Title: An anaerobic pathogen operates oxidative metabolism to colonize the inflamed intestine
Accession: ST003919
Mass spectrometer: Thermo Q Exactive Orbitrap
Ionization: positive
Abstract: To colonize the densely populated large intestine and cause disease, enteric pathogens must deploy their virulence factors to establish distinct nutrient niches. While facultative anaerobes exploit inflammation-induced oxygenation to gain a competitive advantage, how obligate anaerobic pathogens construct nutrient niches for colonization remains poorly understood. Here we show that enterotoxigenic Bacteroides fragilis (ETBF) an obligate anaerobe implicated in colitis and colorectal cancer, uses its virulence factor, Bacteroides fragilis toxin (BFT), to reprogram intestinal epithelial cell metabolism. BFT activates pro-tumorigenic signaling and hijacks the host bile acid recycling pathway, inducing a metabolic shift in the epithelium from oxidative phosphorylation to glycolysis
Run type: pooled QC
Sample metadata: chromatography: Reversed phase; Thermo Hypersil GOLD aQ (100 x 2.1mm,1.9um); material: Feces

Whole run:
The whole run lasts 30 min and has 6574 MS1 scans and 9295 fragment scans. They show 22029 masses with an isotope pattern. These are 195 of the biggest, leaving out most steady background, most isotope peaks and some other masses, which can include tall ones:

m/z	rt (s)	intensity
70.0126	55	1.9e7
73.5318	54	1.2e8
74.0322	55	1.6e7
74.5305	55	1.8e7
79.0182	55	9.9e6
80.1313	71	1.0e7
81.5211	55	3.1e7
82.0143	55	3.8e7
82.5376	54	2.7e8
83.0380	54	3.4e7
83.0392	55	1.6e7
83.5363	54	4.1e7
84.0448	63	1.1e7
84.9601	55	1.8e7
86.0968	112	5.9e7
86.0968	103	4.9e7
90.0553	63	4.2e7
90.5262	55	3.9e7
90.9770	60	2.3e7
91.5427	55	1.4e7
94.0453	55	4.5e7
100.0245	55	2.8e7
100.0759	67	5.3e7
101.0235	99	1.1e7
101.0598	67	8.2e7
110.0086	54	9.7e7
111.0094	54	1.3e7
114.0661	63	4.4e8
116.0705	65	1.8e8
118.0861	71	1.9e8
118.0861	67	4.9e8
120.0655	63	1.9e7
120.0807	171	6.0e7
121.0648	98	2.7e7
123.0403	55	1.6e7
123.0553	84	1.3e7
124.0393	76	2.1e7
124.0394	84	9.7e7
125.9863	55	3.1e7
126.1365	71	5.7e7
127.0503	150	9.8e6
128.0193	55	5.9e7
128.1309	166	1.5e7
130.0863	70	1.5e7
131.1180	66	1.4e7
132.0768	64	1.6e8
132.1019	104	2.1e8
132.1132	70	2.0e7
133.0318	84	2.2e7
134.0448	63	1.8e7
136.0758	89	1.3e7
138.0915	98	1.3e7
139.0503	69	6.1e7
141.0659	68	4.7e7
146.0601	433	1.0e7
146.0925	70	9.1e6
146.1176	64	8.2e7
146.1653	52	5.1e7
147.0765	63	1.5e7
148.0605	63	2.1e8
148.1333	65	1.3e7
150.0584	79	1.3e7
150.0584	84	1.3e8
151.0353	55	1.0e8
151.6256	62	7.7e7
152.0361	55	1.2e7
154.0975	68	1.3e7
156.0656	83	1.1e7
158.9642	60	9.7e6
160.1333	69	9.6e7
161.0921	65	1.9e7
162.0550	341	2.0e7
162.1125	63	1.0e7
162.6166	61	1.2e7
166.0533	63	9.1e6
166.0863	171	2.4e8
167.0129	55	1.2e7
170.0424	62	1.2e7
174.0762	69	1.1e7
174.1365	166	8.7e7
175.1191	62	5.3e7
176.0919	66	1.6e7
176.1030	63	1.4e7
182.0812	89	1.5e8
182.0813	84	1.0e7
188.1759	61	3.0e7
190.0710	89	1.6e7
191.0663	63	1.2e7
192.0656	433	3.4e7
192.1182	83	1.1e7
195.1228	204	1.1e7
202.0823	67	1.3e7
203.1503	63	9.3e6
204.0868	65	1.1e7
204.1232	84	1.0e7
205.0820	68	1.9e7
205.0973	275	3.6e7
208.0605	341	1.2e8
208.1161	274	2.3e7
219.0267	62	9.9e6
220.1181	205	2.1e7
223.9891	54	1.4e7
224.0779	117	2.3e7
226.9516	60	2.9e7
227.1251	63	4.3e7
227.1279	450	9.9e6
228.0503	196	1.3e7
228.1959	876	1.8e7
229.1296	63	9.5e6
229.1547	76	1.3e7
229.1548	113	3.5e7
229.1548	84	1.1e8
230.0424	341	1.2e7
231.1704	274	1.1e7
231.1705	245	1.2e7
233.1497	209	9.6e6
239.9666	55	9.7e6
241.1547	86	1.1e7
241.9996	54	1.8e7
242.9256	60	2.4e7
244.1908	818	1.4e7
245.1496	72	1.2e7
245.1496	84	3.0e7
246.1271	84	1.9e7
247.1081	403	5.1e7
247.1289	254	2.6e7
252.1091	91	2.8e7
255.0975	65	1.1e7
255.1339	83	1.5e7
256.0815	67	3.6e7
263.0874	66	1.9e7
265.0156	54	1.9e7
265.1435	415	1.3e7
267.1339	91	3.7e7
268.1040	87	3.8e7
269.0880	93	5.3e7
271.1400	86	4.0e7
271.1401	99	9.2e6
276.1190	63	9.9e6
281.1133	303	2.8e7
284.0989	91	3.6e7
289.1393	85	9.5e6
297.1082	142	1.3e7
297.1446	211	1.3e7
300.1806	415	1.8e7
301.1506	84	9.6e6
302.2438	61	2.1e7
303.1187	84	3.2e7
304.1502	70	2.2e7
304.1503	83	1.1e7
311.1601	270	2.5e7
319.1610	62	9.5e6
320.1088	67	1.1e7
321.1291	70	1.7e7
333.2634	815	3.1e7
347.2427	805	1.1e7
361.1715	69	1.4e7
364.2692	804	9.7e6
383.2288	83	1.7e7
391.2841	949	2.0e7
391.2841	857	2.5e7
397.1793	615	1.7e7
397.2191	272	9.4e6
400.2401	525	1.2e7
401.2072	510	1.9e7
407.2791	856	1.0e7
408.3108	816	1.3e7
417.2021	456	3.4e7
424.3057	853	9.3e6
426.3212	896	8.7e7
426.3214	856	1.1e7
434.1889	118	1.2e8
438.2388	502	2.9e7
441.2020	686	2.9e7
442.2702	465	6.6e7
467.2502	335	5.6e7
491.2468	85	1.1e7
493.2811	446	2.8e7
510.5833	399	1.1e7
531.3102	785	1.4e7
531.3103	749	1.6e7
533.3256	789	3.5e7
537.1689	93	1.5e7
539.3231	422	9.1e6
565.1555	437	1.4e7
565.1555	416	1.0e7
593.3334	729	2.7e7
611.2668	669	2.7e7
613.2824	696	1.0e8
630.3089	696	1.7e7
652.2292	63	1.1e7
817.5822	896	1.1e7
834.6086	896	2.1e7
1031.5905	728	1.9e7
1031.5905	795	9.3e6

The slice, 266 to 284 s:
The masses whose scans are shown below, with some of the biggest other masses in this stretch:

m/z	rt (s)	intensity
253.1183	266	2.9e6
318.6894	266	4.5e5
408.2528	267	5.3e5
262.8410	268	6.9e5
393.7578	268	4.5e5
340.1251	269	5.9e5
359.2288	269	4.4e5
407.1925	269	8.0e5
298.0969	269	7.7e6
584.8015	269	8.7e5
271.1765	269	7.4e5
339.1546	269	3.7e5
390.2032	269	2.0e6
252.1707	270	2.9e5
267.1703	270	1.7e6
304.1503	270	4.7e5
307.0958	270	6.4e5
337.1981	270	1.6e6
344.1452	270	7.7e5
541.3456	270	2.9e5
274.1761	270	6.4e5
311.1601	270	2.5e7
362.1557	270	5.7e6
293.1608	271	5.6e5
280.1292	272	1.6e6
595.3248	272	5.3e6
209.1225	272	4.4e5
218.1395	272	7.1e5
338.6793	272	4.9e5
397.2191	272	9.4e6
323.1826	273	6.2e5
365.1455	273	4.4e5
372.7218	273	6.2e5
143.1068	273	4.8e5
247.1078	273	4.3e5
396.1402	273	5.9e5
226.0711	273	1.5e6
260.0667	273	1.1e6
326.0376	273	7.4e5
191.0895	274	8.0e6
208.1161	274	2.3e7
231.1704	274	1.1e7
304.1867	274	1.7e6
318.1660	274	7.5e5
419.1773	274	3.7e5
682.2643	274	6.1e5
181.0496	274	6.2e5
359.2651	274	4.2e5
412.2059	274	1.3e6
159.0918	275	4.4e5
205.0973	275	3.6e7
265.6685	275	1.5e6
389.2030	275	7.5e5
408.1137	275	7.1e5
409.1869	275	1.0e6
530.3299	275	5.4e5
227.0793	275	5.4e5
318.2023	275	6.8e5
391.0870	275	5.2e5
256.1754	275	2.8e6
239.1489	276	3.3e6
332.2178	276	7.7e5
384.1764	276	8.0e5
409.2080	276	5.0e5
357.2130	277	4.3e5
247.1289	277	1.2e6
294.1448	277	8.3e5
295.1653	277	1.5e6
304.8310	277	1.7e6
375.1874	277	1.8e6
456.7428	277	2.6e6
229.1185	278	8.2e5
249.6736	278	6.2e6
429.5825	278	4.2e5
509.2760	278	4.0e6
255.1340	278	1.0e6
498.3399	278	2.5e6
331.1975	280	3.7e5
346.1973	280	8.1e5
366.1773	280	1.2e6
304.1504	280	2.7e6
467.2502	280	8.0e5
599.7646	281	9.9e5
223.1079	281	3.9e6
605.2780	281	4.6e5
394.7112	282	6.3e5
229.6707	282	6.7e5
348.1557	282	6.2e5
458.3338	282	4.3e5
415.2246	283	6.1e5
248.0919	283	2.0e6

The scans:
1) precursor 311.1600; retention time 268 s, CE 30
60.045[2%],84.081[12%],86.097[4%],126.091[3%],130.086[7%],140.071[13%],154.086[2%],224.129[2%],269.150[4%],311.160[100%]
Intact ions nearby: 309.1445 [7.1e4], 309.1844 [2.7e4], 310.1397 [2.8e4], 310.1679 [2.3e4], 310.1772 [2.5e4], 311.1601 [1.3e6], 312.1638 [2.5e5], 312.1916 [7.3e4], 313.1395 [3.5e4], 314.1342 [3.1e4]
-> Ion C15H23N2O5+, likely [M+H]+ of C15H22N2O5; structure open.
Annotated peaks:
- 60.045: C2H6NO+
- 84.081: C5H10N+
- 86.097: C5H12N+
- 126.091: C7H12NO+ (loss of C8H11NO4)
- 130.086: C6H12NO2+ (loss of C9H11NO3)
- 140.071: C7H10NO2+ (loss of C8H13NO3)
- 154.086: C8H12NO2+ (loss of C7H11NO3)
- 224.129: C12H18NO3+ (loss of C3H5NO2)
- 269.150: C13H21N2O4+ (loss of C2H2O)
- 311.160: C15H23N2O5+ precursor
Structure candidates for C15H22N2O5 [M+H]+, most likely first:
- COc1cn(CCCCC(NC(C)=O)C(=O)O)c(C)cc1=O (in silico) 7%
- CCc1c(O)c(=O)ccn1CCCCC(NC(C)=O)C(=O)O (in silico) 3%
- none of these 90%

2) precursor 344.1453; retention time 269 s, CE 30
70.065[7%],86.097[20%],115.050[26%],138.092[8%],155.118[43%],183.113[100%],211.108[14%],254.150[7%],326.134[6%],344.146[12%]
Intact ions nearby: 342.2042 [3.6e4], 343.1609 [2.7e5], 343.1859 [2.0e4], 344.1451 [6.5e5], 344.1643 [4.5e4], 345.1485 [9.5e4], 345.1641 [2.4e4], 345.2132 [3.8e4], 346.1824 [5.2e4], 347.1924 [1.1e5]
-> Composition C14H22N3O7+; not identified further. Another ion of the same compound would help confirm this.
Annotated peaks:
- 70.065: C4H8N+
- 86.097: C5H12N+
- 115.050: C4H7N2O2+
- 138.092: C8H12NO+
- 155.118: C8H15N2O+ (loss of C6H7NO6)
- 183.113: C9H15N2O2+ (loss of C5H7NO5)
- 211.108: C10H15N2O3+ (loss of C4H7NO4)
- 254.150: C12H20N3O3+ (loss of C2H2O4)
- 326.134: C14H20N3O6+ (loss of H2O)
- 344.146: C14H22N3O7+ precursor

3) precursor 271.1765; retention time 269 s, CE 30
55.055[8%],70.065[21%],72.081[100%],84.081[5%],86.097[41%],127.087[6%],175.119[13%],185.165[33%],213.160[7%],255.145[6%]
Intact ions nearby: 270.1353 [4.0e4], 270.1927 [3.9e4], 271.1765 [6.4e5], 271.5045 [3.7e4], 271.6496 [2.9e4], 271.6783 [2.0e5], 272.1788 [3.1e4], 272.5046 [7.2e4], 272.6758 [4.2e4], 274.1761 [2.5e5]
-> Best ion formula, uncertain: C12H23N4O3+.
Annotated peaks:
- 55.055: C4H7+
- 70.065: C4H8N+
- 72.081: C4H10N+ (loss of C8H13N3O3)
- 84.081: C5H10N+ (loss of C7H13N3O3)
- 86.097: C5H12N+ (loss of C7H11N3O3)
- 127.087: C6H11N2O+ (loss of C6H12N2O2)
- 175.119: C6H15N4O2+ (loss of C6H8O)
- 185.165: C10H21N2O+ (loss of C2H2N2O2)
- 213.160: C11H21N2O2+ (loss of CH2N2O)
- 255.145: C11H19N4O3+ (loss of CH4)

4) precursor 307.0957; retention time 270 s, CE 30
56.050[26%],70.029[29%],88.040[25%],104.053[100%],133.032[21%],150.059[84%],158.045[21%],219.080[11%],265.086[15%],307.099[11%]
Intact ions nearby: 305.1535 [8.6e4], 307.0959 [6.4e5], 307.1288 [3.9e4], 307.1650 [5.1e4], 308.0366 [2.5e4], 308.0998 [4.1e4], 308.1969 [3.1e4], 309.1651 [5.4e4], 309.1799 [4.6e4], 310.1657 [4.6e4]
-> [M+H]+ of C11H18N2O6S; a weak lead is CSCCC(NC(=O)C(CC(=O)O)NC(C)=O)C(=O)O or something close to it.
Annotated peaks:
- 56.050: C3H6N+
- 70.029: C3H4NO+
- 88.040: C3H6NO2+
- 104.053: C4H10NS+
- 133.032: C5H9O2S+ (loss of C6H10N2O4)
- 150.059: C5H12NO2S+ (loss of C6H7NO4)
- 158.045: C6H8NO4+ (loss of C5H11NO2S)
- 219.080: C8H15N2O3S+ (loss of C3H4O3)
- 265.086: C9H17N2O5S+ (loss of C2H2O)
- 307.099: C11H19N2O6S+ precursor

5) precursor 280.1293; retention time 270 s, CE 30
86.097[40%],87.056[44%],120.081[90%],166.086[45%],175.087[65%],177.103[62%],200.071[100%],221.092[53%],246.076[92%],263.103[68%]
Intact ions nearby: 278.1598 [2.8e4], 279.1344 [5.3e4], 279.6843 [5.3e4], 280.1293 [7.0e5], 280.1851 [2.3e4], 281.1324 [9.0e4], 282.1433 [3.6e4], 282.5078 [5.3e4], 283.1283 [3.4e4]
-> [M+H]+ of asparaginyl-phenylalanine (C13H17N3O4); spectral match. NC(=O)CC(N)C(=O)NC(Cc1ccccc1)C(=O)O.
Annotated peaks:
- 86.097: C5H12N+ (loss of C8H6N2O4)
- 87.056: C3H7N2O+ (loss of C10H11NO3)
- 120.081: C8H10N+ phenylalanine immonium
- 166.086: C9H12NO2+ (piece *NC(Cc1ccccc1)C(=O)O)
- 175.087: C10H11N2O+ (loss of C3H7NO3)
- 177.103: C10H13N2O+ (loss of C3H5NO3)
- 200.071: C12H10NO2+
- 221.092: C11H13N2O3+ (piece *C(N)C(=O)NC(Cc1ccccc1)C(=O)O)
- 263.103: C13H15N2O4+ (loss of NH3)

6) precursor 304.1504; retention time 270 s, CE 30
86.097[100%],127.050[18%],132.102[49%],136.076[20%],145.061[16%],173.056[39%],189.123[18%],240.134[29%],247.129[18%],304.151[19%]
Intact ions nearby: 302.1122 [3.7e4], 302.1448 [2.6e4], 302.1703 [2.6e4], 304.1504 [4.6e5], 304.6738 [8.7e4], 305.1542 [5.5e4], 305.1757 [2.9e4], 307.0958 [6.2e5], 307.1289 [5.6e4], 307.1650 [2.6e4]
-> Ion C12H22N3O6+, likely [M+H]+ of C12H21N3O6; structure open.
Annotated peaks:
- 86.097: C5H12N+
- 127.050: C5H7N2O2+ (loss of C7H15NO4)
- 132.102: C6H14NO2+ (loss of C6H8N2O4)
- 136.076: C8H10NO+ (loss of C4H12N2O5)
- 145.061: C5H9N2O3+ (loss of C7H13NO3)
- 173.056: C6H9N2O4+ (loss of C6H13NO2)
- 189.123: C8H17N2O3+ (loss of C4H5NO3)
- 240.134: C11H18N3O3+ (loss of CH2O2 + H2O)
- 247.129: C10H19N2O5+ (loss of C2H3NO)
- 304.151: C12H22N3O6+ precursor
Structure candidates for C12H21N3O6 [M+H]+, most likely first:
- Asp-Gly-Ile, CCC(C)C(NC(=O)CNC(=O)C(N)CC(=O)O)C(=O)O 11%
- Asp-Gly-Leu, CC(C)CC(NC(=O)CNC(=O)C(N)CC(=O)O)C(=O)O 5%
- Gly-Asp-Ile, CCC(C)C(NC(=O)C(CC(=O)O)NC(=O)CN)C(=O)O 3%
- none of these 81%

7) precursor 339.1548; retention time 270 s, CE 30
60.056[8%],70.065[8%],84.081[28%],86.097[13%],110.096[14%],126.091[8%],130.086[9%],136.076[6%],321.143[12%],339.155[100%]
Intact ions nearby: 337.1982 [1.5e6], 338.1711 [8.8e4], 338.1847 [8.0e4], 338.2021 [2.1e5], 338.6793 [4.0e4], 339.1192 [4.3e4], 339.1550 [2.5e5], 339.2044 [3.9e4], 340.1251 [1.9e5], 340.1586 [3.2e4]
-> Best ion formula, uncertain: C16H23N2O6+. Another ion of the same compound would help confirm this.
Annotated peaks:
- 70.065: C4H8N+
- 84.081: C5H10N+
- 86.097: C5H12N+
- 110.096: C7H12N+
- 126.091: C7H12NO+
- 130.086: C6H12NO2+
- 136.076: C8H10NO+
- 339.155: C16H23N2O6+ precursor

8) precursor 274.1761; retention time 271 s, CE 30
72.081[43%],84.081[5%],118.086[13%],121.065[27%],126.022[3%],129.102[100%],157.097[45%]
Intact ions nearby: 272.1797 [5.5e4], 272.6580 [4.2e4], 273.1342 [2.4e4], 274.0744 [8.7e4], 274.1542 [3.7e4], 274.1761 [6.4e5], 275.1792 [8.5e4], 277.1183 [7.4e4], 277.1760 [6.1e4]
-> Ion C12H24N3O4+, likely [M+H]+ of C12H23N3O4; structure open.
Annotated peaks:
- 72.081: C4H10N+
- 84.081: C5H10N+ (loss of C7H14N2O4)
- 118.086: C5H12NO2+ (loss of C7H12N2O2)
- 121.065: C8H9O+
- 129.102: C6H13N2O+ (loss of C6H11NO3)
- 157.097: C7H13N2O2+ (loss of C5H11NO2)
Structure candidates for C12H23N3O4 [M+H]+, most likely first:
- Gly-Val-Val, CC(C)C(NC(=O)C(NC(=O)CN)C(C)C)C(=O)O 45%
- Val-Gly-Val, CC(C)C(N)C(=O)NCC(=O)NC(C(=O)O)C(C)C 5%
- none of these 50%

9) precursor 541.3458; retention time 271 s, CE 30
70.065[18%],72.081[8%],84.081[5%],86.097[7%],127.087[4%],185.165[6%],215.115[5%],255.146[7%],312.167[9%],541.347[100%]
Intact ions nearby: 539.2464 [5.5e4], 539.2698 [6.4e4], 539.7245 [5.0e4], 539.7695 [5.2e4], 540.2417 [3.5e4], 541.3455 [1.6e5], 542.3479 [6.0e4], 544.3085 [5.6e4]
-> Ion C24H45N8O6+, likely [M+H]+ of C24H44N8O6; structure open.
Annotated peaks:
- 70.065: C4H8N+
- 72.081: C4H10N+
- 84.081: C5H10N+
- 86.097: C5H12N+
- 127.087: C6H11N2O+
- 185.165: C10H21N2O+
- 215.115: C8H15N4O3+
- 255.146: C11H19N4O3+
- 312.167: C13H22N5O4+
- 541.347: C24H45N8O6+ precursor

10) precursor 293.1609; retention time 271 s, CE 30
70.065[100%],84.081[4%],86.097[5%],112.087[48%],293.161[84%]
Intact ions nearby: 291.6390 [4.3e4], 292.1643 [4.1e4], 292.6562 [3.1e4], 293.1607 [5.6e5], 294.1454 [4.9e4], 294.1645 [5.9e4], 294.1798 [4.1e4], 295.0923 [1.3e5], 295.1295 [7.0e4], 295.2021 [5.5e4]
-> Best ion formula, uncertain: C14H21N4O3+.
Annotated peaks:
- 70.065: C4H8N+
- 84.081: C5H10N+
- 86.097: C5H12N+
- 112.087: C5H10N3+ (loss of C9H11NO3)
- 293.161: C14H21N4O3+ precursor

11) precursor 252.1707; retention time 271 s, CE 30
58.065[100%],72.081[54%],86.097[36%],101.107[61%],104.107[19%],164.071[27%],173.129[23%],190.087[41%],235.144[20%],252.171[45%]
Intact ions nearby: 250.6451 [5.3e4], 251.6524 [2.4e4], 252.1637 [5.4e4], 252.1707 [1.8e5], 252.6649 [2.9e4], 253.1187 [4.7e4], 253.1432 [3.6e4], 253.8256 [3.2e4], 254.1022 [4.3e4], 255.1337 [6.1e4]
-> Ion C13H22N3O2+, likely [M+H]+ of C13H21N3O2; structure open.
Annotated peaks:
- 58.065: C3H8N+ (loss of C10H14N2O2)
- 72.081: C4H10N+ (loss of C9H12N2O2)
- 86.097: C5H12N+ (loss of C8H10N2O2)
- 101.107: C5H13N2+ (loss of C8H9NO2)
- 104.107: C5H14NO+ (loss of C8H8N2O)
- 164.071: C9H10NO2+ (loss of C4H12N2)
- 173.129: C8H17N2O2+ (loss of C5H5N)
- 235.144: C13H19N2O2+ (loss of NH3)
- 252.171: C13H22N3O2+ precursor

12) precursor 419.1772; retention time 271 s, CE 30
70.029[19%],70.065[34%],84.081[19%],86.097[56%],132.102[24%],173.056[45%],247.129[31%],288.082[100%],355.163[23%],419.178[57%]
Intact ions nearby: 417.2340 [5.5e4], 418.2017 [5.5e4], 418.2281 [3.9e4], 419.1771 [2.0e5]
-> Ion C16H27N4O9+, likely [M+H]+ of C16H26N4O9; structure open. Likely class: Polypeptides.
Annotated peaks:
- 70.029: C3H4NO+
- 70.065: C4H8N+
- 84.081: C5H10N+
- 86.097: C5H12N+
- 132.102: C6H14NO2+
- 173.056: C6H9N2O4+
- 247.129: C10H19N2O5+ (loss of C6H8N2O4)
- 288.082: C10H14N3O7+ (loss of C6H13NO2)
- 419.178: C16H27N4O9+ precursor

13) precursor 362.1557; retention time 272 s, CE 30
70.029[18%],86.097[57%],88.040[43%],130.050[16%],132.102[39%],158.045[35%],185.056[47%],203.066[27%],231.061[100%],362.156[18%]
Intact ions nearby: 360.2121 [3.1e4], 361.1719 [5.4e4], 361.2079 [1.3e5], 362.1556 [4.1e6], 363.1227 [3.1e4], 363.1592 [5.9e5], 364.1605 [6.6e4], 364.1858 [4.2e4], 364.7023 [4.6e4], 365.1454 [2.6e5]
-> Ion C14H24N3O8+, likely [M+H]+ of C14H23N3O8; structure open.
Annotated peaks:
- 70.029: C3H4NO+
- 86.097: C5H12N+
- 88.040: C3H6NO2+
- 130.050: C5H8NO3+
- 132.102: C6H14NO2+
- 158.045: C6H8NO4+
- 185.056: C7H9N2O4+ (loss of C7H15NO4)
- 203.066: C7H11N2O5+ (loss of C7H13NO3)
- 231.061: C8H11N2O6+ (loss of C6H13NO2)
- 362.156: C14H24N3O8+ precursor
Structure candidates for C14H23N3O8 [M+H]+, most likely first:
- Asp-Asp-Ile, CCC(C)C(NC(=O)C(CC(=O)O)NC(=O)C(N)CC(=O)O)C(=O)O 12%
- Asp-Asp-Leu, CC(C)CC(NC(=O)C(CC(=O)O)NC(=O)C(N)CC(=O)O)C(=O)O 11%
- none of these 77%

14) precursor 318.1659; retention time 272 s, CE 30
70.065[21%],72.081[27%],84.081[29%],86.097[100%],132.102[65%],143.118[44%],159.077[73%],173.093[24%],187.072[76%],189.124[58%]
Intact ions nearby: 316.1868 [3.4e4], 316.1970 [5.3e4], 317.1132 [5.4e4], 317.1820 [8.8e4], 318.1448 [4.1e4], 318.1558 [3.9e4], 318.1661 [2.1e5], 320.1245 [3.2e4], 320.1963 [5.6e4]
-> Ion C13H24N3O6+, likely [M+H]+ of C13H23N3O6; structure open.
Annotated peaks:
- 70.065: C4H8N+
- 72.081: C4H10N+
- 84.081: C5H10N+
- 86.097: C5H12N+
- 132.102: C6H14NO2+ (loss of C7H10N2O4)
- 143.118: C7H15N2O+ (loss of C6H9NO5)
- 159.077: C6H11N2O3+ (loss of C7H13NO3)
- 173.093: C7H13N2O3+ (loss of C6H11NO3)
- 187.072: C7H11N2O4+ (loss of C6H13NO2)
- 189.124: C8H17N2O3+ (loss of C5H7NO3)
Structure candidates for C13H23N3O6 [M+H]+, most likely first:
- Glu-Gly-Ile, CCC(C)C(NC(=O)CNC(=O)C(N)CCC(=O)O)C(=O)O 9%
- Glu-Gly-Leu, CC(C)CC(NC(=O)CNC(=O)C(N)CCC(=O)O)C(=O)O 4%
- Gly-Glu-Ile, CCC(C)C(NC(=O)C(CCC(=O)O)NC(=O)CN)C(=O)O 4%
- Gly-Glu-Leu, CC(C)CC(NC(=O)C(CCC(=O)O)NC(=O)CN)C(=O)O 3%
- none of these 80%

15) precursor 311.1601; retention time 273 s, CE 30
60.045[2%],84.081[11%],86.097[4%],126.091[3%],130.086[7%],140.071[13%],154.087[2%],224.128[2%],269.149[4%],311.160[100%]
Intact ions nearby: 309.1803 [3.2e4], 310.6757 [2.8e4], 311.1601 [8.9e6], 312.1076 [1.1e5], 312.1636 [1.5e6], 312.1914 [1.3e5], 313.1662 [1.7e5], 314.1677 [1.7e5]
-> Ion C15H23N2O5+, likely [M+H]+ of C15H22N2O5; structure open. Likely class: Carboxylic acids and derivatives.
Annotated peaks:
- 60.045: C2H6NO+
- 84.081: C5H10N+
- 86.097: C5H12N+
- 126.091: C7H12NO+ (loss of C8H11NO4)
- 130.086: C6H12NO2+ (loss of C9H11NO3)
- 140.071: C7H10NO2+ (loss of C8H13NO3)
- 154.087: C8H12NO2+ (loss of C7H11NO3)
- 224.128: C12H18NO3+ (loss of C3H5NO2)
- 269.149: C13H21N2O4+ (loss of C2H2O)
- 311.160: C15H23N2O5+ precursor
Structure candidates for C15H22N2O5 [M+H]+, most likely first:
- COc1cn(CCCCC(NC(C)=O)C(=O)O)c(C)cc1=O (in silico) 7%
- CCc1c(O)c(=O)ccn1CCCCC(NC(C)=O)C(=O)O (in silico) 3%
- none of these 90%

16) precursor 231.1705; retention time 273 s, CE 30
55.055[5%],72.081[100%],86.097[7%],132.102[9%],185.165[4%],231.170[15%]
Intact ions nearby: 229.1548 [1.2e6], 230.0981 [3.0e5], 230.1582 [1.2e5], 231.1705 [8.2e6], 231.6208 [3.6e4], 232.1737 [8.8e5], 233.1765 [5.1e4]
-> Ion C11H23N2O3+, likely [M+H]+ of C11H22N2O3; structure open.
Annotated peaks:
- 55.055: C4H7+ (loss of C7H16N2O3)
- 72.081: C4H10N+ (loss of C7H13NO3)
- 86.097: C5H12N+ (loss of C6H11NO3)
- 132.102: C6H14NO2+ (loss of C5H9NO)
- 185.165: C10H21N2O+ (loss of CH2O2)
- 231.170: C11H23N2O3+ precursor
Structure candidates for C11H22N2O3 [M+H]+, most likely first:
- Valylleucine, CC(C)CC(NC(=O)C(N)C(C)C)C(=O)O 8%
- ValylIsoleucine, CCC(C)C(NC(=O)C(N)C(C)C)C(=O)O 5%
- none of these 87%

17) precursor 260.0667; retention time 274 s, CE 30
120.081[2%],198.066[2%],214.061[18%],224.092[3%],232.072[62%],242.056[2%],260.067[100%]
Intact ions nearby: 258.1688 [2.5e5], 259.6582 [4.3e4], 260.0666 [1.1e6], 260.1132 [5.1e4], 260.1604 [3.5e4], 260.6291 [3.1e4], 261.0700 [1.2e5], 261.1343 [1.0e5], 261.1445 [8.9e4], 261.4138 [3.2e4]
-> Ion C12H10N3O4+, likely [M+H]+ of C12H9N3O4; structure open.
Annotated peaks:
- 214.061: C11H8N3O2+ (loss of CH2O2)
- 232.072: C11H10N3O3+ (loss of CO)
- 260.067: C12H10N3O4+ precursor
Structure candidates for C12H9N3O4 [M+H]+, most likely first:
- 6-(1,3-benzodioxol-5-ylamino)pyrazine-2-carboxylic acid, O=C(O)c1cncc(Nc2ccc3c(c2)OCO3)n1 18%
- none of these 82%

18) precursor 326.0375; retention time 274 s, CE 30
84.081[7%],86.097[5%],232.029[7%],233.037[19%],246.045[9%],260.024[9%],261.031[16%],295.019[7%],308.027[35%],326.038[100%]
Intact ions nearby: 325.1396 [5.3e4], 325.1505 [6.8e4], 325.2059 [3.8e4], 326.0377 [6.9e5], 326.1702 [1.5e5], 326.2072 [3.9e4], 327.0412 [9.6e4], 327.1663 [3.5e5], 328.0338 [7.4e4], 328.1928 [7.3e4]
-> [M+H]+ of C11H11N5O3S2, probably Urothion, CSc1c(C(O)CO)sc2nc3nc(N)[nH]c(=O)c3nc12.
Annotated peaks:
- 232.029: C9H6N5OS+ (loss of C2H6O2S)
- 233.037: C9H7N5OS+•
- 246.045: C10H8N5OS+ (loss of CH4O2S)
- 260.024: C10H6N5O2S+
- 261.031: C10H7N5O2S+•
- 295.019: C10H9N5O2S2+•
- 308.027: C11H10N5O2S2+ (loss of H2O)
- 326.038: C11H12N5O3S2+ precursor
Structure candidates for C11H11N5O3S2 [M+H]+, most likely first:
- Urothion, CSc1c(C(O)CO)sc2nc3nc(N)[nH]c(=O)c3nc12 76%
- none of these 24%

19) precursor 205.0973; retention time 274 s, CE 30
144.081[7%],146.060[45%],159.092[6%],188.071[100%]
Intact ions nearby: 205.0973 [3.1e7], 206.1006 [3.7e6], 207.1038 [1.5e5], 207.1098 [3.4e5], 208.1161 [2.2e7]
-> [M+H]+ of Tryptophan (C11H12N2O2); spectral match. NC(Cc1c[nH]c2ccccc12)C(=O)O Ambiguous: O=C(O)CNCc1c[nH]c2ccccc12 fits too.
Annotated peaks:
- 144.081: C10H10N+ (loss of CH3NO2)
- 146.060: C9H8NO+ (loss of C2H5NO)
- 159.092: C10H11N2+ (loss of CH2O2)
- 188.071: C11H10NO2+ (loss of NH3)

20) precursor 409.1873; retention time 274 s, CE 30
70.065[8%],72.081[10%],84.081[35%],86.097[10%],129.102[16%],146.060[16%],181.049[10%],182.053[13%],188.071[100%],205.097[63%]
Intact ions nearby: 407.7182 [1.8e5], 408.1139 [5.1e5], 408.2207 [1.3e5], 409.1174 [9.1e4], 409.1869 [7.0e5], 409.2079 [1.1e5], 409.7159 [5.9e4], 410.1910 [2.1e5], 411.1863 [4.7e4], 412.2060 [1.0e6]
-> Elutes with scan 19, and together they fit one molecule, C11H12N2O2, as [M+H]+ there and [2M+H]+ here. So this ion is probably C22H25N4O4+.
Annotated peaks:
- 70.065: C4H8N+
- 72.081: C4H10N+
- 84.081: C5H10N+
- 86.097: C5H12N+
- 129.102: C6H13N2O+
- 146.060: C9H8NO+
- 181.049: C9H9O4+
- 188.071: C11H10NO2+
- 205.097: C11H13N2O2+

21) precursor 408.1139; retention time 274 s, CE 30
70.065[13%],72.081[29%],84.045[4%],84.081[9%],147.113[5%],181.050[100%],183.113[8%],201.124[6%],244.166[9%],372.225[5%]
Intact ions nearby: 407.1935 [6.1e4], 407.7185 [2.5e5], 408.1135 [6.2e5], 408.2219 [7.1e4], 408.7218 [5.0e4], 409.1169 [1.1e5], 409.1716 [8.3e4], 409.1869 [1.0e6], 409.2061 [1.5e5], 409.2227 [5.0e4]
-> Composition C15H22NO12+; not identified further.
Annotated peaks:
- 181.050: C9H9O4+

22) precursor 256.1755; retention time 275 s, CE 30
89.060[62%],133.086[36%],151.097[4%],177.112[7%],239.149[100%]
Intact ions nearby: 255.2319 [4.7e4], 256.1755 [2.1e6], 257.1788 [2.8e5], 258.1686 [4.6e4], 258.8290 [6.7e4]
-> C10H22O6, seen as [M+NH4]+; assigned to pentaethylene glycol, OCCOCCOCCOCCOCCO. Likely class: Organooxygen compounds.
Annotated peaks:
- 89.060: C4H9O2+ (piece *CCOCCO)
- 133.086: C6H13O3+ (piece *CCOCCOCCO)
- 177.112: C8H17O4+ (piece *CCOCCOCCOCCO)
- 239.149: C10H23O6+ (loss of NH3)
Structure candidates for C10H22O6 [M+NH4]+, most likely first:
- pentaethylene glycol, OCCOCCOCCOCCOCCO 91%
- none of these 9%

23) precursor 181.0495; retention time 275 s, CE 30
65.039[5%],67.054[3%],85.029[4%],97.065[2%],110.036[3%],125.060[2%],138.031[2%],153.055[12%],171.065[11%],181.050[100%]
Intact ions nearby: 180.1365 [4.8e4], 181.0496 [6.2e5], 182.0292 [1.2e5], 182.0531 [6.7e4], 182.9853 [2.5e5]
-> Composition C9H9O4+; not identified further. Likely class: Benzene and substituted derivatives.
Annotated peaks:
- 65.039: C5H5+ (loss of C4H4O4)
- 67.054: C5H7+ (loss of C4H2O4)
- 85.029: C4H5O2+ (loss of C5H4O2)
- 97.065: C6H9O+ (loss of C3O3)
- 110.036: C6H6O2+•
- 125.060: C7H9O2+ (loss of C2O2)
- 138.031: C7H6O3+•
- 153.055: C8H9O3+ (loss of CO)
- 181.050: C9H9O4+ precursor

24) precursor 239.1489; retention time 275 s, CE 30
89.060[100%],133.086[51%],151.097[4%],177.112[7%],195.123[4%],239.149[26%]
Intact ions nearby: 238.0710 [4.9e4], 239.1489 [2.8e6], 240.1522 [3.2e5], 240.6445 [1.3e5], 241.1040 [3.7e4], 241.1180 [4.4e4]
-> Appears at about the same time as scan 22, and together they fit one molecule, C10H22O6, as [M+NH4]+ there and [M+H]+ here. So this ion is probably C10H23O6+.
Annotated peaks:
- 89.060: C4H9O2+ (loss of C6H14O4)
- 133.086: C6H13O3+ (loss of C4H10O3)
- 151.097: C6H15O4+ (loss of C4H8O2)
- 177.112: C8H17O4+ (loss of C2H6O2)
- 239.149: C10H23O6+ precursor

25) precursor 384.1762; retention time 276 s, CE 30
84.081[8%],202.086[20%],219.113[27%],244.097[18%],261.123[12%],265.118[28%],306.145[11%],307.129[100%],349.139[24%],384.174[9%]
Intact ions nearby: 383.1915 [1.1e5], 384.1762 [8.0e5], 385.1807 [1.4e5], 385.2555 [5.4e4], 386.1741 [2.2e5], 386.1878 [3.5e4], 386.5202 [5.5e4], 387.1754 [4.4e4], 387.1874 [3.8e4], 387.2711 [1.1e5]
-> Composition C17H26N3O7+; not identified further.
Annotated peaks:
- 84.081: C5H10N+
- 202.086: C12H12NO2+ (loss of C5H14N2O5)
- 219.113: C12H15N2O2+ (loss of C5H11NO5)
- 244.097: C14H14NO3+
- 261.123: C14H17N2O3+ (loss of C3H9NO4)
- 265.118: C13H17N2O4+ (loss of C4H9NO3)
- 306.145: C15H20N3O4+ (loss of C2H6O3)
- 307.129: C15H19N2O5+ (loss of C2H7NO2)
- 349.139: C17H21N2O6+ (loss of H2O + NH3)
- 384.174: C17H26N3O7+ precursor

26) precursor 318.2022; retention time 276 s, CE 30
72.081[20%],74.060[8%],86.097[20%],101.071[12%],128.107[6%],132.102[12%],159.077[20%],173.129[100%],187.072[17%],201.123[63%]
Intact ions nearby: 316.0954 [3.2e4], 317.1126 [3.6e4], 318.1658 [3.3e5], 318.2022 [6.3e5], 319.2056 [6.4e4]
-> Ion C14H28N3O5+, likely [M+H]+ of C14H27N3O5; structure open.
Annotated peaks:
- 72.081: C4H10N+
- 74.060: C3H8NO+
- 86.097: C5H12N+
- 101.071: C4H9N2O+
- 128.107: C7H14NO+ (loss of C7H14N2O4)
- 132.102: C6H14NO2+ (loss of C8H14N2O3)
- 159.077: C6H11N2O3+ (loss of C8H17NO2)
- 173.129: C8H17N2O2+ (loss of C6H11NO3)
- 187.072: C7H11N2O4+ (loss of C7H17NO)
- 201.123: C9H17N2O3+ (loss of C5H11NO2)
Structure candidates for C14H27N3O5 [M+H]+, most likely first:
- Thr-Val-Val, CC(C)C(NC(=O)C(NC(=O)C(N)C(C)O)C(C)C)C(=O)O 15%
- Ser-Leu-Val, CC(C)CC(NC(=O)C(N)CO)C(=O)NC(C(=O)O)C(C)C 3%
- none of these 82%

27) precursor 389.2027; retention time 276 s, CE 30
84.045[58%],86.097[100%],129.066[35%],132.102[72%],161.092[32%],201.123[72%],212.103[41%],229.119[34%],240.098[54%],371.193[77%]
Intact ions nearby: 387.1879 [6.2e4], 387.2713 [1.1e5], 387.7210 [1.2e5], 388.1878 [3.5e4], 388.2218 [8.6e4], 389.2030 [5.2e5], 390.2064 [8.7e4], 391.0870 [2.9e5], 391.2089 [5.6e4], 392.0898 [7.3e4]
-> Ion C16H29N4O7+, likely [M+H]+ of C16H28N4O7; structure open.
Annotated peaks:
- 84.045: C4H6NO+
- 86.097: C5H12N+
- 129.066: C5H9N2O2+
- 132.102: C6H14NO2+
- 161.092: C6H13N2O3+
- 201.123: C9H17N2O3+ (loss of C7H12N2O4)
- 212.103: C9H14N3O3+ (loss of C7H15NO4)
- 229.119: C10H17N2O4+ (loss of C6H12N2O3)
- 240.098: C10H14N3O4+ (loss of C6H15NO3)
- 371.193: C16H27N4O6+ (loss of H2O)

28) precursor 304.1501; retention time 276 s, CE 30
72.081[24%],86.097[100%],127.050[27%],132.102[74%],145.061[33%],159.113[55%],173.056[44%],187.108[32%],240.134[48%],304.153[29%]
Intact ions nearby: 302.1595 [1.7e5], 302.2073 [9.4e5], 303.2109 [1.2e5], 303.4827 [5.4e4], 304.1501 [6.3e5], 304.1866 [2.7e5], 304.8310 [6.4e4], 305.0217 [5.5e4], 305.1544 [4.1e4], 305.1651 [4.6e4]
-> Ion C12H22N3O6+, likely [M+H]+ of C12H21N3O6; structure open.
Annotated peaks:
- 72.081: C4H10N+
- 86.097: C5H12N+
- 127.050: C5H7N2O2+ (loss of C7H15NO4)
- 132.102: C6H14NO2+ (loss of C6H8N2O4)
- 145.061: C5H9N2O3+ (loss of C7H13NO3)
- 159.113: C7H15N2O2+ (loss of C5H7NO4)
- 173.056: C6H9N2O4+ (loss of C6H13NO2)
- 187.108: C8H15N2O3+ (loss of C4H7NO3)
- 240.134: C11H18N3O3+ (loss of CH2O2 + H2O)
- 304.153: C12H22N3O6+ precursor
Structure candidates for C12H21N3O6 [M+H]+, most likely first:
- Asp-Gly-Ile, CCC(C)C(NC(=O)CNC(=O)C(N)CC(=O)O)C(=O)O 12%
- Asp-Gly-Leu, CC(C)CC(NC(=O)CNC(=O)C(N)CC(=O)O)C(=O)O 5%
- Gly-Asp-Ile, CCC(C)C(NC(=O)C(CC(=O)O)NC(=O)CN)C(=O)O 3%
- none of these 80%

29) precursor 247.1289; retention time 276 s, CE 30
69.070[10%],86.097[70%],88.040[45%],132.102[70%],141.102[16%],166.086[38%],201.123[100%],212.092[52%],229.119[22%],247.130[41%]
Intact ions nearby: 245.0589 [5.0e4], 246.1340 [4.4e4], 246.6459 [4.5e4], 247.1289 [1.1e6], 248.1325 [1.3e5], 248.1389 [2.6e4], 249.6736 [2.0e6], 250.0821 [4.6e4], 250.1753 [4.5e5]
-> Ion C10H19N2O5+, likely [M+H]+ of C10H18N2O5; structure open.
Annotated peaks:
- 69.070: C5H9+ (loss of C5H10N2O5)
- 86.097: C5H12N+ (loss of C5H7NO5)
- 88.040: C3H6NO2+ (loss of C7H13NO3)
- 132.102: C6H14NO2+ (loss of C4H5NO3)
- 141.102: C7H13N2O+ (loss of C3H6O4)
- 166.086: C9H12NO2+
- 201.123: C9H17N2O3+ (loss of CH2O2)
- 212.092: C10H14NO4+ (loss of H2O + NH3)
- 229.119: C10H17N2O4+ (loss of H2O)
- 247.130: C10H19N2O5+ precursor
Structure candidates for C10H18N2O5 [M+H]+, most likely first:
- beta-Aspartylleucine, CC(C)CC(NC(=O)CC(N)C(=O)O)C(=O)O 43%
- Asp-Ile, CCC(C)C(NC(=O)C(N)CC(=O)O)C(=O)O 3%
- none of these 54%

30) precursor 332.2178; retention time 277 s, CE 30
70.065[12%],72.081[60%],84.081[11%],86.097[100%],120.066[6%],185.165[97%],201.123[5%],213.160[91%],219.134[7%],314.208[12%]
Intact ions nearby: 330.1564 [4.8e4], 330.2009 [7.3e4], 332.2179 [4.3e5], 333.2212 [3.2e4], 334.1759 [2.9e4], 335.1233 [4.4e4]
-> Ion C15H30N3O5+, likely [M+H]+ of C15H29N3O5; structure open.
Annotated peaks:
- 70.065: C4H8N+
- 72.081: C4H10N+
- 84.081: C5H10N+
- 86.097: C5H12N+
- 120.066: C4H10NO3+
- 185.165: C10H21N2O+ (loss of C5H9NO4)
- 201.123: C9H17N2O3+ (loss of C6H13NO2)
- 213.160: C11H21N2O2+ (loss of C4H9NO3)
- 219.134: C9H19N2O4+ (loss of C6H11NO)
- 314.208: C15H28N3O4+ (loss of H2O)
Structure candidates for C15H29N3O5 [M+H]+, most likely first:
- Leu-Val-Thr, CC(C)CC(N)C(=O)NC(C(=O)NC(C(=O)O)C(C)O)C(C)C 9%
- Ile-Val-Thr, CCC(C)C(N)C(=O)NC(C(=O)NC(C(=O)O)C(C)O)C(C)C 3%
- none of these 88%

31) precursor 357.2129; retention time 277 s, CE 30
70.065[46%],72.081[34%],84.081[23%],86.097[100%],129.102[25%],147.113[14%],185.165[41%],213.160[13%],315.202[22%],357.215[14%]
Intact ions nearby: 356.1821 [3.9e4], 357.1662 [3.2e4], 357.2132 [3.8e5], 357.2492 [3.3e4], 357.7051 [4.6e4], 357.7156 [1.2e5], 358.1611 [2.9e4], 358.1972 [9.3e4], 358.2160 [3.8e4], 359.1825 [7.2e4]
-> [M+H]+ of C16H28N4O5; a weak lead is Gln-Leu-Pro, CC(C)CC(NC(=O)C(N)CCC(N)=O)C(=O)N1CCCC1C(=O)O or something close to it.
Annotated peaks:
- 70.065: C4H8N+
- 72.081: C4H10N+
- 84.081: C5H10N+
- 86.097: C5H12N+
- 129.102: C6H13N2O+
- 147.113: C6H15N2O2+
- 185.165: C10H21N2O+ (loss of C6H8N2O4)
- 213.160: C11H21N2O2+ (loss of C5H8N2O3)
- 315.202: C14H27N4O4+ (loss of C2H2O)
- 357.215: C16H29N4O5+ precursor

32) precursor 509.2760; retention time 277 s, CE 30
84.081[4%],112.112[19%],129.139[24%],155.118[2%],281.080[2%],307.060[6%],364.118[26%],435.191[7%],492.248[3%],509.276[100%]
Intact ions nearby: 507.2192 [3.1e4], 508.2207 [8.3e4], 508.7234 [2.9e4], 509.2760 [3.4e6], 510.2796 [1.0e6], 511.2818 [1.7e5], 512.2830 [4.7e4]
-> Ion C28H37N4O5+, likely [M+H]+ of C28H36N4O5; structure open.
Annotated peaks:
- 84.081: C5H10N+
- 112.112: C7H14N+
- 129.139: C7H17N2+
- 155.118: C8H15N2O+
- 307.060: C18H11O5+
- 364.118: C21H18NO5+ (loss of C7H19N3)
- 435.191: C25H27N2O5+ (loss of C3H10N2)
- 492.248: C28H34N3O5+ (loss of NH3)
- 509.276: C28H37N4O5+ precursor

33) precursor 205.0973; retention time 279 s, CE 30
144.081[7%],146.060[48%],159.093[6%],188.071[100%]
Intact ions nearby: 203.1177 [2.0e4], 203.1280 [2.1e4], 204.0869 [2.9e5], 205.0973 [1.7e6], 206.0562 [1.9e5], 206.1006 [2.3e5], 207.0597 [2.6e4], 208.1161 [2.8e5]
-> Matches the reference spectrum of Tryptophan. Formula C11H12N2O2, ion [M+H]+, structure NC(Cc1c[nH]c2ccccc12)C(=O)O. The isomer O=C(O)CNCc1c[nH]c2ccccc12 fits about as well.
Annotated peaks:
- 144.081: C10H10N+ (loss of CH3NO2)
- 146.060: C9H8NO+ (loss of C2H5NO)
- 159.093: C10H11N2+ (loss of CH2O2)
- 188.071: C11H10NO2+ (loss of NH3)

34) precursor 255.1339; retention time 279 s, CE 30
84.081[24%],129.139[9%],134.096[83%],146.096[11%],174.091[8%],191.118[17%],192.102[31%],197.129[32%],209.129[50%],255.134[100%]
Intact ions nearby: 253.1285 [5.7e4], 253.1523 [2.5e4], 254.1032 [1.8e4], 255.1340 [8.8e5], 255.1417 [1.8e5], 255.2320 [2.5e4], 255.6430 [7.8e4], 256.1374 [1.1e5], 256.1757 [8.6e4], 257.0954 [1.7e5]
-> Ion C12H19N2O4+, likely [M+H]+ of C12H18N2O4; structure open.
Annotated peaks:
- 84.081: C5H10N+ (loss of C7H9NO4)
- 134.096: C9H12N+ (loss of C3H7NO4)
- 146.096: C10H12N+ (loss of C2H7NO4)
- 174.091: C11H12NO+
- 191.118: C11H15N2O+ (loss of CH2O2 + H2O)
- 192.102: C11H14NO2+ (loss of CH5NO2)
- 197.129: C10H17N2O2+ (loss of C2H2O2)
- 209.129: C11H17N2O2+ (loss of CH2O2)
- 255.134: C12H19N2O4+ precursor
Structure candidates for C12H18N2O4 [M+H]+, most likely first:
- pyrraline, NC(CCCCn1c(C=O)ccc1CO)C(=O)O 9%
- NC(CCCCn1cccc1C(=O)CO)C(=O)O (in silico) 5%
- none of these 86%

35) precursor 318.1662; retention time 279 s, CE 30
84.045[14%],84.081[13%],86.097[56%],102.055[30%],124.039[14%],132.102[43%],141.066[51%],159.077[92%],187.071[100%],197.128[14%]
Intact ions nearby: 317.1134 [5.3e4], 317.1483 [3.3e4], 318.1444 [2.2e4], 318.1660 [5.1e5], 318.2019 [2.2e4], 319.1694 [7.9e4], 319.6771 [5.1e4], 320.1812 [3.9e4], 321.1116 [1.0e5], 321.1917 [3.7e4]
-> Ion C13H24N3O6+, likely [M+H]+ of C13H23N3O6; structure open.
Annotated peaks:
- 84.045: C4H6NO+
- 84.081: C5H10N+
- 86.097: C5H12N+
- 102.055: C4H8NO2+
- 124.039: C6H6NO2+ (loss of C7H18N2O4)
- 132.102: C6H14NO2+ (loss of C7H10N2O4)
- 141.066: C6H9N2O2+ (loss of C7H15NO4)
- 159.077: C6H11N2O3+ (loss of C7H13NO3)
- 187.071: C7H11N2O4+ (loss of C6H13NO2)
- 197.128: C10H17N2O2+ (loss of C3H7NO4)
Structure candidates for C13H23N3O6 [M+H]+, most likely first:
- Glu-Gly-Ile, CCC(C)C(NC(=O)CNC(=O)C(N)CCC(=O)O)C(=O)O 9%
- Glu-Gly-Leu, CC(C)CC(NC(=O)CNC(=O)C(N)CCC(=O)O)C(=O)O 4%
- Gly-Glu-Ile, CCC(C)C(NC(=O)C(CCC(=O)O)NC(=O)CN)C(=O)O 4%
- Gly-Glu-Leu, CC(C)CC(NC(=O)C(CCC(=O)O)NC(=O)CN)C(=O)O 3%
- none of these 80%

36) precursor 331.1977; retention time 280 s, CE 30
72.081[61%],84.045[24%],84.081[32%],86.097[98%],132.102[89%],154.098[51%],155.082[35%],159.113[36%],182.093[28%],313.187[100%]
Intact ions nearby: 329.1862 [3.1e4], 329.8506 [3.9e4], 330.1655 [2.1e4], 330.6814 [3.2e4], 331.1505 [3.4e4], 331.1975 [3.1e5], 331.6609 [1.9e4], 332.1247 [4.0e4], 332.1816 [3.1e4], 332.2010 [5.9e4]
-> Ion C14H27N4O5+, likely [M+H]+ of C14H26N4O5; structure open.
Annotated peaks:
- 72.081: C4H10N+
- 84.045: C4H6NO+
- 84.081: C5H10N+
- 86.097: C5H12N+
- 132.102: C6H14NO2+ (loss of C8H13N3O3)
- 154.098: C7H12N3O+ (loss of C7H15NO4)
- 155.082: C7H11N2O2+ (loss of C7H16N2O3)
- 159.113: C7H15N2O2+ (loss of C7H12N2O3)
- 182.093: C8H12N3O2+ (loss of C6H15NO3)
- 313.187: C14H25N4O4+ (loss of H2O)
Structure candidates for C14H26N4O5 [M+H]+, most likely first:
- Gln-Ala-Leu, CC(C)CC(NC(=O)C(C)NC(=O)C(N)CCC(N)=O)C(=O)O 11%
- none of these 89%

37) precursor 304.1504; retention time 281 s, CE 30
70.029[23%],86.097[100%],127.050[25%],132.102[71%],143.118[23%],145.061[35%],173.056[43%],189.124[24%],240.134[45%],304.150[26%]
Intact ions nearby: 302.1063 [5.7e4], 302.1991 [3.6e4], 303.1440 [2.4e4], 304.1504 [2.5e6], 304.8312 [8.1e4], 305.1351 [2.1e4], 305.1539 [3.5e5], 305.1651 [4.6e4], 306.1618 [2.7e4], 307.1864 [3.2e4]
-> Ion C12H22N3O6+, likely [M+H]+ of C12H21N3O6; structure open. Likely class: Polypeptides.
Annotated peaks:
- 70.029: C3H4NO+
- 86.097: C5H12N+
- 127.050: C5H7N2O2+ (loss of C7H15NO4)
- 132.102: C6H14NO2+ (loss of C6H8N2O4)
- 143.118: C7H15N2O+ (loss of C5H7NO5)
- 145.061: C5H9N2O3+ (loss of C7H13NO3)
- 173.056: C6H9N2O4+ (loss of C6H13NO2)
- 189.124: C8H17N2O3+ (loss of C4H5NO3)
- 240.134: C11H18N3O3+ (loss of CH2O2 + H2O)
- 304.150: C12H22N3O6+ precursor
Structure candidates for C12H21N3O6 [M+H]+, most likely first:
- Asp-Gly-Leu, CC(C)CC(NC(=O)CNC(=O)C(N)CC(=O)O)C(=O)O 17%
- Asp-Gly-Ile, CCC(C)C(NC(=O)CNC(=O)C(N)CC(=O)O)C(=O)O 9%
- none of these 74%

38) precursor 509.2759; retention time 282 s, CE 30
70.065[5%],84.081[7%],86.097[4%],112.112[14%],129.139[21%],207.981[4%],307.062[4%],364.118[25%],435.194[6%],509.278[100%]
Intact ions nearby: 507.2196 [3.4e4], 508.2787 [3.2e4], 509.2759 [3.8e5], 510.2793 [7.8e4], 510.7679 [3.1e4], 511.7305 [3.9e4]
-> Ion C28H37N4O5+, likely [M+H]+ of C28H36N4O5; structure open.
Annotated peaks:
- 70.065: C4H8N+
- 84.081: C5H10N+
- 86.097: C5H12N+
- 112.112: C7H14N+
- 129.139: C7H17N2+
- 364.118: C21H18NO5+ (loss of C7H19N3)
- 509.278: C28H37N4O5+ precursor

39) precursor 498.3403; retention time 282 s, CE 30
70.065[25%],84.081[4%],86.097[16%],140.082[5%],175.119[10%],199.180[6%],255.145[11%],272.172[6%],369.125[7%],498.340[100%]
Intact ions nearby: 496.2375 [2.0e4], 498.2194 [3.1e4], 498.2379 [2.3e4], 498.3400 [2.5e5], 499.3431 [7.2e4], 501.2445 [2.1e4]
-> Ion C23H44N7O5+, likely [M+H]+ of C23H43N7O5; structure open.
Annotated peaks:
- 70.065: C4H8N+
- 84.081: C5H10N+
- 86.097: C5H12N+
- 140.082: C6H10N3O+
- 175.119: C6H15N4O2+
- 199.180: C11H23N2O+
- 255.145: C11H19N4O3+
- 272.172: C11H22N5O3+
- 498.340: C23H44N7O5+ precursor
Structure candidates for C23H43N7O5 [M+H]+, most likely first:
- CCC(C)C(N)C(=O)NC(C(=O)N1CCCC1C(=O)NC(CCCNC(=N)N)C(=O)O)C(C)CC (in silico) 6%
- CCC(C)C(NC(=O)C(N)CC(C)C)C(=O)N1CCCC1C(=O)NC(CCCNC(=N)N)C(=O)O (in silico) 4%
- CCC(C)C(N)C(=O)NC(CC(C)C)C(=O)N1CCCC1C(=O)NC(CCCNC(=N)N)C(=O)O (in silico) 4%
- none of these 86%

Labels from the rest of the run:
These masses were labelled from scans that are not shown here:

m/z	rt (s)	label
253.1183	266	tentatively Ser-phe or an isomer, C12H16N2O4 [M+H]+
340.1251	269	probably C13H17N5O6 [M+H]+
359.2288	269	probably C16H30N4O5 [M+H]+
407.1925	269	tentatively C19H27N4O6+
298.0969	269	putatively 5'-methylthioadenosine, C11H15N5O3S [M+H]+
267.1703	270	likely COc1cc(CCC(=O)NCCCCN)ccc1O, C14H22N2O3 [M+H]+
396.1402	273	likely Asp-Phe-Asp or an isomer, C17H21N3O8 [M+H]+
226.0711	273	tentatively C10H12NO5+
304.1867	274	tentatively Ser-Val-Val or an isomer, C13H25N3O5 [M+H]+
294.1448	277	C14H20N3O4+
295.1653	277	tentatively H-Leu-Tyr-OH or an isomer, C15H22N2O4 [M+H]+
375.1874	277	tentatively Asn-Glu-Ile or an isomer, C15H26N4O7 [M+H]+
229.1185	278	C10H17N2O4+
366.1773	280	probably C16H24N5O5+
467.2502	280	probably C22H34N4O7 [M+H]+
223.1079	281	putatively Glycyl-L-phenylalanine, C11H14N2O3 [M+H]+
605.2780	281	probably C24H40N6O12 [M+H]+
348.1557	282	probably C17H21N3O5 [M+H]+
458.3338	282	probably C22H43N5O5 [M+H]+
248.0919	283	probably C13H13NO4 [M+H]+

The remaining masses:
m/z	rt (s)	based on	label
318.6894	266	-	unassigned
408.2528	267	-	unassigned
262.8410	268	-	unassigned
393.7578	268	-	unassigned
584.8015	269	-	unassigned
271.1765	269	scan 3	tentatively C12H23N4O3+
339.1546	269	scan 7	tentatively C16H23N2O6+
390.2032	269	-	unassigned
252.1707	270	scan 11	probably C13H21N3O2 [M+H]+
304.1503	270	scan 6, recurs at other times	probably C12H21N3O6 [M+H]+ (perhaps background, or a peak's tail)
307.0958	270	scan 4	tentatively CSCCC(NC(=O)C(CC(=O)O)NC(C)=O)C(=O)O or an isomer, C11H18N2O6S [M+H]+
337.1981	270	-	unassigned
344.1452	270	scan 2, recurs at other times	probably C14H22N3O7+ (perhaps background, or a peak's tail)
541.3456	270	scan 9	probably C24H44N8O6 [M+H]+
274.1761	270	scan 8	probably C12H23N3O4 [M+H]+
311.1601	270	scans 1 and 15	probably C15H22N2O5 [M+H]+
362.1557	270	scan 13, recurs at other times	probably C14H23N3O8 [M+H]+ (perhaps background, or a peak's tail)
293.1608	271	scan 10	tentatively C14H21N4O3+
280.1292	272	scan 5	putatively asparaginyl-phenylalanine, C13H17N3O4 [M+H]+
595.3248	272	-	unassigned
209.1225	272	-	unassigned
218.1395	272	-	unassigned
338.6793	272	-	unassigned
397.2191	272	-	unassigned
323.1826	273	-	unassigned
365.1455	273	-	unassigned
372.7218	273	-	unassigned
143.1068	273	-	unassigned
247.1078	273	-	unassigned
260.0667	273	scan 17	probably C12H9N3O4 [M+H]+
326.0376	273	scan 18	likely Urothion, C11H11N5O3S2 [M+H]+
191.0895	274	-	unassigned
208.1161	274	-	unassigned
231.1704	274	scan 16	probably C11H22N2O3 [M+H]+
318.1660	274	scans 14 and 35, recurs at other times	probably C13H23N3O6 [M+H]+ (perhaps background, or a peak's tail)
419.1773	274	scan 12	probably C16H26N4O9 [M+H]+
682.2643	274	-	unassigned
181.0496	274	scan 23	C9H9O4+
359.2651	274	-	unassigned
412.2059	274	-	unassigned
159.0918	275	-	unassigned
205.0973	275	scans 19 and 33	putatively Tryptophan or an isomer, C11H12N2O2 [M+H]+
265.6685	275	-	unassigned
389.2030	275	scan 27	probably C16H28N4O7 [M+H]+
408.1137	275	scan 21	C15H22NO12+
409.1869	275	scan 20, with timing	probably [2M+H]+ of the molecule that gives 205.0973 (putatively Tryptophan or an isomer)
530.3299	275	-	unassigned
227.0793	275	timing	probably [M+Na]+ of the molecule that gives 205.0973 (putatively Tryptophan or an isomer)
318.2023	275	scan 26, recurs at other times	probably C14H27N3O5 [M+H]+ (perhaps background, or a peak's tail)
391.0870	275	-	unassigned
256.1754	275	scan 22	pentaethylene glycol, C10H22O6 [M+NH4]+, usually a lab contaminant
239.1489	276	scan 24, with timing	probably [M+H]+ of the molecule that gives 256.1754 (pentaethylene glycol), usually a lab contaminant
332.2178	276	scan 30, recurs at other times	probably C15H29N3O5 [M+H]+ (perhaps background, or a peak's tail)
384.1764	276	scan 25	C17H26N3O7+
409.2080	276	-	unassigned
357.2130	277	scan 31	tentatively Gln-Leu-Pro or an isomer, C16H28N4O5 [M+H]+
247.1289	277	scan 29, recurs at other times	probably C10H18N2O5 [M+H]+ (perhaps background, or a peak's tail)
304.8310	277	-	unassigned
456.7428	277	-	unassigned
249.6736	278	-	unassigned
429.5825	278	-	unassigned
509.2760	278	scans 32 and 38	probably C28H36N4O5 [M+H]+
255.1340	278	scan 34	probably C12H18N2O4 [M+H]+
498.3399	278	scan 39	probably C23H43N7O5 [M+H]+
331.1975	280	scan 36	probably C14H26N4O5 [M+H]+
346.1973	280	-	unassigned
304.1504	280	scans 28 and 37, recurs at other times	probably C12H21N3O6 [M+H]+ (perhaps background, or a peak's tail)
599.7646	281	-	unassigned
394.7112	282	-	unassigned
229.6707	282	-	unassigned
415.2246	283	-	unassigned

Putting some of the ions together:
- At 275 s, 3 masses probably come from one molecule, putatively Tryptophan or an isomer (C11H12N2O2): 205.0973 [M+H]+, 227.0793 [M+Na]+ and 409.1869 [2M+H]+.
- At 275 s, 2 masses probably come from one molecule, pentaethylene glycol (C10H22O6), usually a lab contaminant: 256.1754 [M+NH4]+ and 239.1489 [M+H]+.